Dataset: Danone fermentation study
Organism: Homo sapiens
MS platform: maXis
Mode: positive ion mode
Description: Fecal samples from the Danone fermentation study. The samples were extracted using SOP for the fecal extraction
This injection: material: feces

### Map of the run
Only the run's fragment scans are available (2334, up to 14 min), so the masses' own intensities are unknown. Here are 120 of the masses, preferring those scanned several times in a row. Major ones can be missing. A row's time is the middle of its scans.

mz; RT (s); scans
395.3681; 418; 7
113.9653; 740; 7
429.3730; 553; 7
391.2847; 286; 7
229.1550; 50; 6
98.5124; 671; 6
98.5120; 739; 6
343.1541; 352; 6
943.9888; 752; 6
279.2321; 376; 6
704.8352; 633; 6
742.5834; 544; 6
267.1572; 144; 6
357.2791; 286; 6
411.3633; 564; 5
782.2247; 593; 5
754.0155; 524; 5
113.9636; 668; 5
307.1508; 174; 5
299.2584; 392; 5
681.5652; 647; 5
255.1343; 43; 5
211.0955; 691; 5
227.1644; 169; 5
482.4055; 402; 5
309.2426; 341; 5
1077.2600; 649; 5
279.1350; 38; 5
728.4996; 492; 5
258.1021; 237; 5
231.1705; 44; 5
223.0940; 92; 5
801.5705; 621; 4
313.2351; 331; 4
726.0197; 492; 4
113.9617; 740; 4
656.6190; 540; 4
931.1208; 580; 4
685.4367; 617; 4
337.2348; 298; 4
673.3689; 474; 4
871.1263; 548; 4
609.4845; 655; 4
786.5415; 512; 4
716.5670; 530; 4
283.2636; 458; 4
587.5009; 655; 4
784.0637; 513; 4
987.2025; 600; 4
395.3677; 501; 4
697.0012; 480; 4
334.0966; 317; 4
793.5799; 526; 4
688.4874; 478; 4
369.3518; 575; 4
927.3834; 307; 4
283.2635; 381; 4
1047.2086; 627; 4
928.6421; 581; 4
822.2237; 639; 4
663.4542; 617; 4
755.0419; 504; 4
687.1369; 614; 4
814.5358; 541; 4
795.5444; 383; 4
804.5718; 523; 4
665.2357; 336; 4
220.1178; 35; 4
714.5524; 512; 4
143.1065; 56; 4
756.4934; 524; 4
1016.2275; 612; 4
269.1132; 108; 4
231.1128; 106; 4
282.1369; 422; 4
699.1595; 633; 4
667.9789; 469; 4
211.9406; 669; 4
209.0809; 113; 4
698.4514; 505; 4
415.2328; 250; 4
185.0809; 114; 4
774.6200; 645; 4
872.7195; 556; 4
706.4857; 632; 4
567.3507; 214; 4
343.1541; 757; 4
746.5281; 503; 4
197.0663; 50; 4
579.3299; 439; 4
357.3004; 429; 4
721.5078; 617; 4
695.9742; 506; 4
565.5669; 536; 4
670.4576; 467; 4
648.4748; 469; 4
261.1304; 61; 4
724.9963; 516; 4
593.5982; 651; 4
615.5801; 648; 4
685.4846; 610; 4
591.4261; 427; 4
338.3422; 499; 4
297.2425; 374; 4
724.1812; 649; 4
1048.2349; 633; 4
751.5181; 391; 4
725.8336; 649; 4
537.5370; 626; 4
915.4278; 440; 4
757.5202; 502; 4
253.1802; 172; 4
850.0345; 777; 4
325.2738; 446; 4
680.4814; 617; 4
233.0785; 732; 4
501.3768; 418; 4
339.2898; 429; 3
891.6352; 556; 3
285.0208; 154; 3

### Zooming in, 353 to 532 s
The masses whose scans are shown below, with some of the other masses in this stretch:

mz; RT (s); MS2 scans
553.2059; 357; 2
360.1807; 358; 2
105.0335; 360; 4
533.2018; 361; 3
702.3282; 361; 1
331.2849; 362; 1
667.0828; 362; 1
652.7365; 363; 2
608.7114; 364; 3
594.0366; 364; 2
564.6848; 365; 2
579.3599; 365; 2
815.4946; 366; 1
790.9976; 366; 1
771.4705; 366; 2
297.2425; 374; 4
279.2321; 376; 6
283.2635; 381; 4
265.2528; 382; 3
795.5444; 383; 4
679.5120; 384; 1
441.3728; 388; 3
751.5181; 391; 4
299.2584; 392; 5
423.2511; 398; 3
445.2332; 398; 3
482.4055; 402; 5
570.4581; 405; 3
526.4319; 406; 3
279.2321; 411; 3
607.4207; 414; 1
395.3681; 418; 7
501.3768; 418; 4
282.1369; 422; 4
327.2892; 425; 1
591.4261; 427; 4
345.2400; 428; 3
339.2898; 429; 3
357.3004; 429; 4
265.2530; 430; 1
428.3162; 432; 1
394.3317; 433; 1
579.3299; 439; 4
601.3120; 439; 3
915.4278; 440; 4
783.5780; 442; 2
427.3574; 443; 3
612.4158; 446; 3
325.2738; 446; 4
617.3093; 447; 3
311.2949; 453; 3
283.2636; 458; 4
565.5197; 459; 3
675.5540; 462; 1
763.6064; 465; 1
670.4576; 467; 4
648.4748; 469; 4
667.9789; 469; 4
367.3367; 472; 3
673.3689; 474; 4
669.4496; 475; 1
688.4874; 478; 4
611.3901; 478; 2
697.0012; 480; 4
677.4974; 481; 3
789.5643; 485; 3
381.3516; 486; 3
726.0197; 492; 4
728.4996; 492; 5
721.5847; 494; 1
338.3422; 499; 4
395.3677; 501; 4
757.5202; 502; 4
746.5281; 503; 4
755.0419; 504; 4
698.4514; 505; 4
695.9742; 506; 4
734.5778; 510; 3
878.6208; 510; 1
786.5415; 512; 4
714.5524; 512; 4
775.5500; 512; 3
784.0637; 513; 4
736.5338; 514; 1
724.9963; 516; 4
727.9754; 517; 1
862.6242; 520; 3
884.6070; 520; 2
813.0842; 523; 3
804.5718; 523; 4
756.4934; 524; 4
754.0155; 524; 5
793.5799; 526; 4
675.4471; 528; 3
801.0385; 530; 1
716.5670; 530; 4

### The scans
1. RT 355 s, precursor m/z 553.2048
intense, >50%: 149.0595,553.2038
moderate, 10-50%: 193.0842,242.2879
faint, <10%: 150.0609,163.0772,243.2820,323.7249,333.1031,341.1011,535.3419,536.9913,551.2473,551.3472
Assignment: Ion formula probably C28H34NaO10+. Confidence 0.77.
Peak formulas, by exact mass: 149.0595 C9H9O2+ | 193.0842 C9H14NaO3+ | 341.1011 C19H17O6+ | 553.2038 precursor

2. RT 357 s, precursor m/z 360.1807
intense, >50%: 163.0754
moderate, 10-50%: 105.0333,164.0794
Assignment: [M+NH4]+ of C20H22O5; best candidate, uncertain: Di(propylene glycol) dibenzoate, CC(COCC(C)OC(=O)c1ccccc1)OC(=O)c1ccccc1. Confidence 0.51. Class: Benzene and substituted derivatives.
Structure candidates for C20H22O5 [M+NH4]+, most likely first: Di(propylene glycol) dibenzoate, CC(COCC(C)OC(=O)c1ccccc1)OC(=O)c1ccccc1, p=0.51 | 2-(2-benzoyloxypropoxy)propyl benzoate, CC(COC(=O)c1ccccc1)OCC(C)OC(=O)c1ccccc1, p=0.14 | 2-(1-benzoyloxypropan-2-yloxy)propyl benzoate, CC(COC(=O)c1ccccc1)OC(C)COC(=O)c1ccccc1, p=0.06 | 3-(3-benzoyloxypropoxy)propyl benzoate, O=C(OCCCOCCCOC(=O)c1ccccc1)c1ccccc1, p=0.04 | other, p=0.25
Peak formulas, by exact mass: 105.0333 C7H5O+ | 163.0754 C10H11O2+ (loss of C10H15NO3)

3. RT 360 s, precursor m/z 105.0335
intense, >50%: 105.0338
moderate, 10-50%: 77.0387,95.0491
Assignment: Ion formula C7H5O+; adduct and structure open. This scan alone may not settle the call. Confidence 0.96.
Structure candidates for C7H4O [M+H]+, most likely first: bicyclo[3.1.0]hexa-1,3,5-triene-2-carbaldehyde, O=Cc1ccc2cc1-2, p=0.12 | bicyclo[2.2.1]hepta-1(6),3,5-trien-2-one, O=C1C=C2C=C=C1C2, p=0.06 | C=C1C=C=C=CC1=O, p=0.06 | bicyclo[3.2.0]hepta-1,4,6-trien-3-one, O=c1cc2ccc-2c1, p=0.03 | other, p=0.73
Peak formulas, by exact mass: 77.0387 C6H5+ (loss of CO) | 105.0338 precursor

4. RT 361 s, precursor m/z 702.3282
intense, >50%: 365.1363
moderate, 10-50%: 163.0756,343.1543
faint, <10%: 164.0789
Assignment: Appears at about the same time as scan 2, and together they fit one molecule, C20H22O5, as [M+NH4]+ there and [2M+NH4]+ here. So this ion is probably C40H48NO10+.

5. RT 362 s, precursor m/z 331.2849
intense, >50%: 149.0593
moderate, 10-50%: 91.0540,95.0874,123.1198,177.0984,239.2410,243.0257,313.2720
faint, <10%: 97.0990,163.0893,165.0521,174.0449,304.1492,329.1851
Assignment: Ion formula probably C19H39O4+.

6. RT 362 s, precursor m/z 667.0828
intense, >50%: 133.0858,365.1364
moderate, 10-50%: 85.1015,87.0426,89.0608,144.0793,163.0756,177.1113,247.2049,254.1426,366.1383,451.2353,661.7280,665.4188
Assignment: Small ions: 133.0858 C6H13O3+, 85.1015 C6H13+. Possible markers: 133.0858 (polyethylene glycol unit). No confident formula. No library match.

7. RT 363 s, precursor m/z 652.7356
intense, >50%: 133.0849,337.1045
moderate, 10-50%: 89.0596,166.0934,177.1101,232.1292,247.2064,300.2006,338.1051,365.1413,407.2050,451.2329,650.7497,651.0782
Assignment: Small ions: 89.0596 C4H9O2+. Possible markers: 89.0596 (polyethylene glycol unit). No confident formula. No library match.

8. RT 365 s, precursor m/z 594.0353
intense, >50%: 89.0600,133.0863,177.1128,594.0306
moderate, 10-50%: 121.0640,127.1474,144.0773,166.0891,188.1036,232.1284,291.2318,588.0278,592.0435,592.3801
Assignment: Small ions: 133.0863 C6H13O3+, 89.0600 C4H9O2+. Possible markers: 133.0863 (polyethylene glycol unit), 89.0600 (polyethylene glycol unit). No confident formula. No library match.

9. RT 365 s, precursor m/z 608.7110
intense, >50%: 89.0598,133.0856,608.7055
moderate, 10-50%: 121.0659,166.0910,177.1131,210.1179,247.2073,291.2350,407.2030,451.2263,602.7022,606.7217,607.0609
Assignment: Small ions: 89.0598 C4H9O2+. Possible markers: 89.0598 (polyethylene glycol unit). No confident formula. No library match.

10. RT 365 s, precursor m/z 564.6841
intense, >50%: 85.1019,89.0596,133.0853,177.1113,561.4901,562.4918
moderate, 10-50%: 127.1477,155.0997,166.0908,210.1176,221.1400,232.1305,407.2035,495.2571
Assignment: Small ions: 127.1477 C9H19+, 89.0596 C4H9O2+. Possible markers: 89.0596 (polyethylene glycol unit). No confident formula. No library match.

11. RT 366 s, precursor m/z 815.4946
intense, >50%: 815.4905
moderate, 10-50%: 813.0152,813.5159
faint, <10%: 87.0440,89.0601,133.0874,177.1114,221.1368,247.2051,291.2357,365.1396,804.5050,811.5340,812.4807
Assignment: Small ions: 89.0601 C4H9O2+, 87.0440 C4H7O2+. Possible markers: 89.0601 (polyethylene glycol unit). No confident formula. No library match.

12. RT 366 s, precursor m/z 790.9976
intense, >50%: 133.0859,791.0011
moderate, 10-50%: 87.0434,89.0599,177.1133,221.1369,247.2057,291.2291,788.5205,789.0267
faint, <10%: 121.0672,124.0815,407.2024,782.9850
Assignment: Small ions: 133.0859 C6H13O3+, 89.0599 C4H9O2+, 87.0434 C4H7O2+. Possible markers: 133.0859 (polyethylene glycol unit), 89.0599 (polyethylene glycol unit). No confident formula. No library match.

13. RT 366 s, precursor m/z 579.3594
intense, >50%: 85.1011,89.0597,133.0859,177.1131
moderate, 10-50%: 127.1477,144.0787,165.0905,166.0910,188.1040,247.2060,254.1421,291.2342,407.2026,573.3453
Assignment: Small ions: 133.0859 C6H13O3+, 127.1477 C9H19+, 89.0597 C4H9O2+, 85.1011 C6H13+. Possible markers: 133.0859 (polyethylene glycol unit), 89.0597 (polyethylene glycol unit). No confident formula. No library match.

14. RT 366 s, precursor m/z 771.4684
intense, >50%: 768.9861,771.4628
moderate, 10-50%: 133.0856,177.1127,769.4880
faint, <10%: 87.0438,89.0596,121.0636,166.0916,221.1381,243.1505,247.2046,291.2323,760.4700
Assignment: Small ions: 133.0856 C6H13O3+, 89.0596 C4H9O2+, 87.0438 C4H7O2+. Possible markers: 133.0856 (polyethylene glycol unit). No confident formula. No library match.

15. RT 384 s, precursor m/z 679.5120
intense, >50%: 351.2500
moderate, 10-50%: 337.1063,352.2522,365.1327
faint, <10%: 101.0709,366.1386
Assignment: Ion formula probably C38H72NaO8+. Confidence 0.77.
Peak formulas, by exact mass: 351.2500 C19H36NaO4+

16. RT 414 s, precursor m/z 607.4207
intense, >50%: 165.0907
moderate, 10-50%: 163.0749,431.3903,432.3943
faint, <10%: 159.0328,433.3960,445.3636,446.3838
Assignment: Likely formula C35H58O8 ([M+H]+, ion C35H59O8+). Confidence 0.76. Class: Prenol lipids.
Structure candidates for C35H58O8 [M+H]+, most likely first: Cc1c(C)c2c(c(C)c1OC1OC(C(=O)O)C(O)C(O)C1O)CCC(C)(CCCC(C)CCCC(C)CCCC(C)C)O2 (in silico), p=0.20 | other, p=0.80
Peak formulas, by exact mass: 163.0749 C10H11O2+ | 165.0907 C10H13O2+

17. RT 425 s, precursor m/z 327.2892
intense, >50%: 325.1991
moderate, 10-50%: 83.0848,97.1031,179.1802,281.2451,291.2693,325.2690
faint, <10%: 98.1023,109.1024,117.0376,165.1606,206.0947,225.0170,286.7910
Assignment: Ion formula probably C20H39O3+. Some main peaks are unassigned, so the spectrum may be mixed.

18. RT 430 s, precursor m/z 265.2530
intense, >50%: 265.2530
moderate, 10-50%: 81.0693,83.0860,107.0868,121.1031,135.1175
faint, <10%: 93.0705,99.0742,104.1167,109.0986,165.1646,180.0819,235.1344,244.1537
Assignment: Ion formula C18H33O+; adduct and structure open. This scan alone may not settle the call.

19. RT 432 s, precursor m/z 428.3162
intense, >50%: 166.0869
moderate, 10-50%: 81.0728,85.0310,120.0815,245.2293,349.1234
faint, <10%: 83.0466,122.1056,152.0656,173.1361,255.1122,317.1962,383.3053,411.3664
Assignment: Likely formula C27H41NO3 ([M+H]+, ion C27H42NO3+). Confidence 0.77. Class: Carboxylic acids and derivatives.
Peak formulas, by exact mass: 120.0815 C8H10N+ | 166.0869 C9H12NO2+

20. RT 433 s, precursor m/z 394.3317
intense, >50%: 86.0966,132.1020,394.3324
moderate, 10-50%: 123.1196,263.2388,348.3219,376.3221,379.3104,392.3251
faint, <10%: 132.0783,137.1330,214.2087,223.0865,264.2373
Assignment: Likely formula C24H43NO3 ([M+H]+, ion C24H44NO3+). Confidence 0.79. Class: Carboxylic acids and derivatives.
Peak formulas, by exact mass: 86.0966 C5H12N+ | 132.1020 C6H14NO2+ | 137.1330 C10H17+ | 376.3221 C24H42NO2+ (loss of H2O) | 394.3324 precursor

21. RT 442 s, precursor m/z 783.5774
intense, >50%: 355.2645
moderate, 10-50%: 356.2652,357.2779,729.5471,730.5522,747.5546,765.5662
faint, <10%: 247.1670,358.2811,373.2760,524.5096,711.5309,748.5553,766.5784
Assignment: Ion formula probably C48H79O8+. This scan alone may not settle the call. Confidence 0.72.
Peak formulas, by exact mass: 355.2645 C24H35O2+ | 357.2779 C24H37O2+ | 729.5471 C48H73O5+ (loss of 3 H2O) | 730.5522 C48H74O5+• | 747.5546 C48H75O6+ (loss of 2 H2O) | 765.5662 C48H77O7+ (loss of H2O)

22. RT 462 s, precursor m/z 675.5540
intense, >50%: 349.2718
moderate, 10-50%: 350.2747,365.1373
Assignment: Likely formula C20H38O3 ([2M+Na]+, ion C40H76NaO6+). This ion alone may not settle the call. Confidence 0.73.
Peak formulas, by exact mass: 349.2718 C20H38NaO3+

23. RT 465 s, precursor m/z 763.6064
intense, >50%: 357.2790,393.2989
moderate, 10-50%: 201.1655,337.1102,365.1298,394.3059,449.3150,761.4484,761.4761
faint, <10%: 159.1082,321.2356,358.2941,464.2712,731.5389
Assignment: Ion formula C44H84NaO8+; adduct and structure open. This scan alone may not settle the call. Confidence 0.97.
Peak formulas, by exact mass: 357.2790 C24H37O2+

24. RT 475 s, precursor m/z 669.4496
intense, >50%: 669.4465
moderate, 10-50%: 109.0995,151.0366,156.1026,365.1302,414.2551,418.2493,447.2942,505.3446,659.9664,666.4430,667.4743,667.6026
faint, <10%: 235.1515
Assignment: Small ions: 156.1026 C8H14NO2+. No confident formula. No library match.

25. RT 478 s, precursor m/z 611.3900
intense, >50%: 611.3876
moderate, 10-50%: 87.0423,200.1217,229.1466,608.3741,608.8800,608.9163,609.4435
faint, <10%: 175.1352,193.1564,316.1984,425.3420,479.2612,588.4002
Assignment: No confident formula. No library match.

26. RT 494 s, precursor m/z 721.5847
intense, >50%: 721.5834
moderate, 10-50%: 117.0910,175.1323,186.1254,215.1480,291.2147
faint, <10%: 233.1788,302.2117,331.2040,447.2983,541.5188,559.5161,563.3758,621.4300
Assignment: Small ions: 117.0910 C6H13O2+. No confident formula. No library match.

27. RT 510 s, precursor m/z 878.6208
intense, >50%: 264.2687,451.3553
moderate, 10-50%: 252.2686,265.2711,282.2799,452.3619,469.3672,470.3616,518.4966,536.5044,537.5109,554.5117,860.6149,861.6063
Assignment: Tentatively the lipid Hex2Cer 34:1;O3 (C46H87NO14, [M+H]+). Confidence 0.84.
Peak formulas, by exact mass: 252.2686 C17H34N+ | 264.2687 C18H34N+ | 282.2799 C18H36NO+ | 451.3553 C31H47O2+ | 469.3672 C31H49O3+ | 470.3616 C30H48NO3+ | 536.5044 C34H66NO3+

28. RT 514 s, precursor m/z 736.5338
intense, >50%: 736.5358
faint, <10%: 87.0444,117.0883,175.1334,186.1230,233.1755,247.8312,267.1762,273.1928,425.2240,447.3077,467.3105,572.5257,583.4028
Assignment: Ion formula C40H75NNaO9+; adduct and structure open. This ion alone may not settle the call.

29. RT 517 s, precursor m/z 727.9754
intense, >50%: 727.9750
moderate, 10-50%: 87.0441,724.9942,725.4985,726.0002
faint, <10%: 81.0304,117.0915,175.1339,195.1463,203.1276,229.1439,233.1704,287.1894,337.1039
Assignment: Small ions: 117.0915 C6H13O2+, 87.0441 C4H7O2+. No confident formula. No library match.

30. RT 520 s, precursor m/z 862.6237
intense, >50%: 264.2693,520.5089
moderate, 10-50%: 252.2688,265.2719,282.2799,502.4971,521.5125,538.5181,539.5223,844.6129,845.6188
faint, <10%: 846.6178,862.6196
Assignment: C46H87NO13, seen as [M+H]+: Hex2Cer 18:1;O2/16:0.
Peak formulas, by exact mass: 252.2688 C17H34N+ | 264.2693 C18H34N+ | 282.2799 C18H36NO+ | 502.4971 C34H64NO+ | 520.5089 C34H66NO2+ | 538.5181 C34H68NO3+ | 844.6129 C46H86NO12+ (loss of H2O) | 862.6196 precursor

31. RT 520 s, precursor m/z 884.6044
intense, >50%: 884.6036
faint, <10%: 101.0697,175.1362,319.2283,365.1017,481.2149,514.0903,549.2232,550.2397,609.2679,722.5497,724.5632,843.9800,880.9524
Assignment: Appears at about the same time as scan 30, and the two masses fit one molecule, C46H87NO13, as [M+H]+ there and [M+Na]+ here. That would make the ion C46H87NNaO13+.

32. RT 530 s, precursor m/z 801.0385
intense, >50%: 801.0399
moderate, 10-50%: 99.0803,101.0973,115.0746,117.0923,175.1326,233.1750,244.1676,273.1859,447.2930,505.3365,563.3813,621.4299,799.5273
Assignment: Small ions: 99.0803 C6H11O+. No confident formula. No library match.

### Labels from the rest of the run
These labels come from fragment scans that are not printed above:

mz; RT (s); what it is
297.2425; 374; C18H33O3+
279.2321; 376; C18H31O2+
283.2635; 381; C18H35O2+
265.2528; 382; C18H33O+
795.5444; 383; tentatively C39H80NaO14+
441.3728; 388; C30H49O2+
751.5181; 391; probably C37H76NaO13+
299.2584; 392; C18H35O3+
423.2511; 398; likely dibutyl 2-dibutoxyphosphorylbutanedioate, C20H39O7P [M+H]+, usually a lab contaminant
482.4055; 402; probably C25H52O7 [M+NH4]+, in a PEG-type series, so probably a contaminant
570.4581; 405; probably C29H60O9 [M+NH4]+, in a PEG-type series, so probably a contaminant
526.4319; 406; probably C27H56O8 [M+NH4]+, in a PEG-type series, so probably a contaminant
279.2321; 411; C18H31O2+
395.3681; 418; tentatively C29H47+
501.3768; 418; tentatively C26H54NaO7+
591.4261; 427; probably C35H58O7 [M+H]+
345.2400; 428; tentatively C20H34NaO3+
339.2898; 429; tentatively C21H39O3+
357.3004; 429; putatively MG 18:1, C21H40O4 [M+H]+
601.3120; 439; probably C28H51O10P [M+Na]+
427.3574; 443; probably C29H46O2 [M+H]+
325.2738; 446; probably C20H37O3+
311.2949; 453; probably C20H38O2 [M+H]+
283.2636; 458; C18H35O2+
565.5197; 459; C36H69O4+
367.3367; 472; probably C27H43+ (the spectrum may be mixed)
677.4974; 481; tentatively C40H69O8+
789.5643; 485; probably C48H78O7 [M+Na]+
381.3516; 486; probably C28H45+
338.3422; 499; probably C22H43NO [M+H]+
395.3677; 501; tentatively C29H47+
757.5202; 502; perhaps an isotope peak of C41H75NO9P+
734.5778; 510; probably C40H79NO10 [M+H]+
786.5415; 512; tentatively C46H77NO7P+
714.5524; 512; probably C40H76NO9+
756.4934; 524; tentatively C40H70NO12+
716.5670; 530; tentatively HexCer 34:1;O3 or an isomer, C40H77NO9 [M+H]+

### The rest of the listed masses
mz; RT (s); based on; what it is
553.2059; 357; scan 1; tentatively C28H34NaO10+
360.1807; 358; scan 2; tentatively Di(propylene glycol) dibenzoate, C20H22O5 [M+NH4]+, usually a lab contaminant
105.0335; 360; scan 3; probably C7H5O+
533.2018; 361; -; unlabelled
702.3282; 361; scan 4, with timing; probably [2M+NH4]+ of the molecule that gives 360.1807 (tentatively Di(propylene glycol) dibenzoate), usually a lab contaminant
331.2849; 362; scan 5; tentatively C19H39O4+
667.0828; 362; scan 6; unlabelled
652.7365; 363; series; likely a PEG-type polymer or detergent, one of a series with steps of C2H4O
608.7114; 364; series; likely a PEG-type polymer or detergent, one of a series with steps of C2H4O
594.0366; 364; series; likely a PEG-type polymer or detergent, one of a series with steps of C2H4O
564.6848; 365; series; likely a PEG-type polymer or detergent, one of a series with steps of C2H4O
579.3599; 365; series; likely a PEG-type polymer or detergent, one of a series with steps of C2H4O
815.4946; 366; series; likely a PEG-type polymer or detergent, one of a series with steps of C2H4O
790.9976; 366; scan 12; unlabelled
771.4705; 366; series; likely a PEG-type polymer or detergent, one of a series with steps of C2H4O
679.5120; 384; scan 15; tentatively C38H72NaO8+
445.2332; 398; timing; probably [M+Na]+ of the molecule that gives 423.2511 (likely dibutyl 2-dibutoxyphosphorylbutanedioate), usually a lab contaminant
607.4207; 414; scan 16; probably C35H58O8 [M+H]+
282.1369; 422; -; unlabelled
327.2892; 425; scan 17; tentatively C20H39O3+ (the spectrum may be mixed)
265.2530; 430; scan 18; probably C18H33O+
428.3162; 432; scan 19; probably C27H41NO3 [M+H]+
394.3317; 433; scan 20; probably C24H43NO3 [M+H]+
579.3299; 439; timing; probably [M+H]+ of the molecule that gives 601.3120 (C28H51O10P)
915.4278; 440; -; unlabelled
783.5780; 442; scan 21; tentatively C48H79O8+
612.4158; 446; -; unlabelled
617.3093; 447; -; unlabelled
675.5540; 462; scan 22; probably C20H38O3 [2M+Na]+
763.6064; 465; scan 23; probably C44H84NaO8+
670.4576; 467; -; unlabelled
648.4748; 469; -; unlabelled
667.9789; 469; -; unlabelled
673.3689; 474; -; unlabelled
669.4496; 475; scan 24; unlabelled
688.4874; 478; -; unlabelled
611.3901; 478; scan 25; unlabelled
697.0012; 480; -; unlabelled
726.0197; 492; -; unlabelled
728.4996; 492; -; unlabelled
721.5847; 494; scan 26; unlabelled
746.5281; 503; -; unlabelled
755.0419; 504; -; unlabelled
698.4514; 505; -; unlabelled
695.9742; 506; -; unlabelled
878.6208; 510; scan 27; tentatively Hex2Cer 34:1;O3, C46H87NO14 [M+H]+
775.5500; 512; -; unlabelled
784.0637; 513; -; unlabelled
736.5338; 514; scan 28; probably C40H75NNaO9+
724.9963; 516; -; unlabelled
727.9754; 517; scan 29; unlabelled
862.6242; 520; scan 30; putatively Hex2Cer 18:1;O2/16:0, C46H87NO13 [M+H]+
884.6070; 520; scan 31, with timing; probably [M+Na]+ of the molecule that gives 862.6242 (putatively Hex2Cer 18:1;O2/16:0)
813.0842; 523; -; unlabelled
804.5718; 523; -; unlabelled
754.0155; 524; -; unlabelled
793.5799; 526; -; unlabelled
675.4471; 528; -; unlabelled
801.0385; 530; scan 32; unlabelled

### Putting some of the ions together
- At 358 s, 2 masses probably come from one molecule, tentatively Di(propylene glycol) dibenzoate (C20H22O5), usually a lab contaminant: 360.1807 [M+NH4]+ and 702.3282 [2M+NH4]+.
- At 398 s, 2 masses probably come from one molecule, likely dibutyl 2-dibutoxyphosphorylbutanedioate (C20H39O7P), usually a lab contaminant: 423.2511 [M+H]+ and 445.2332 [M+Na]+.
- At 439 s, 2 masses probably come from one molecule, C28H51O10P: 601.3120 [M+Na]+ and 579.3299 [M+H]+.
- At 520 s, 2 masses probably come from one molecule, putatively Hex2Cer 18:1;O2/16:0 (C46H87NO13): 862.6242 [M+H]+ and 884.6070 [M+Na]+.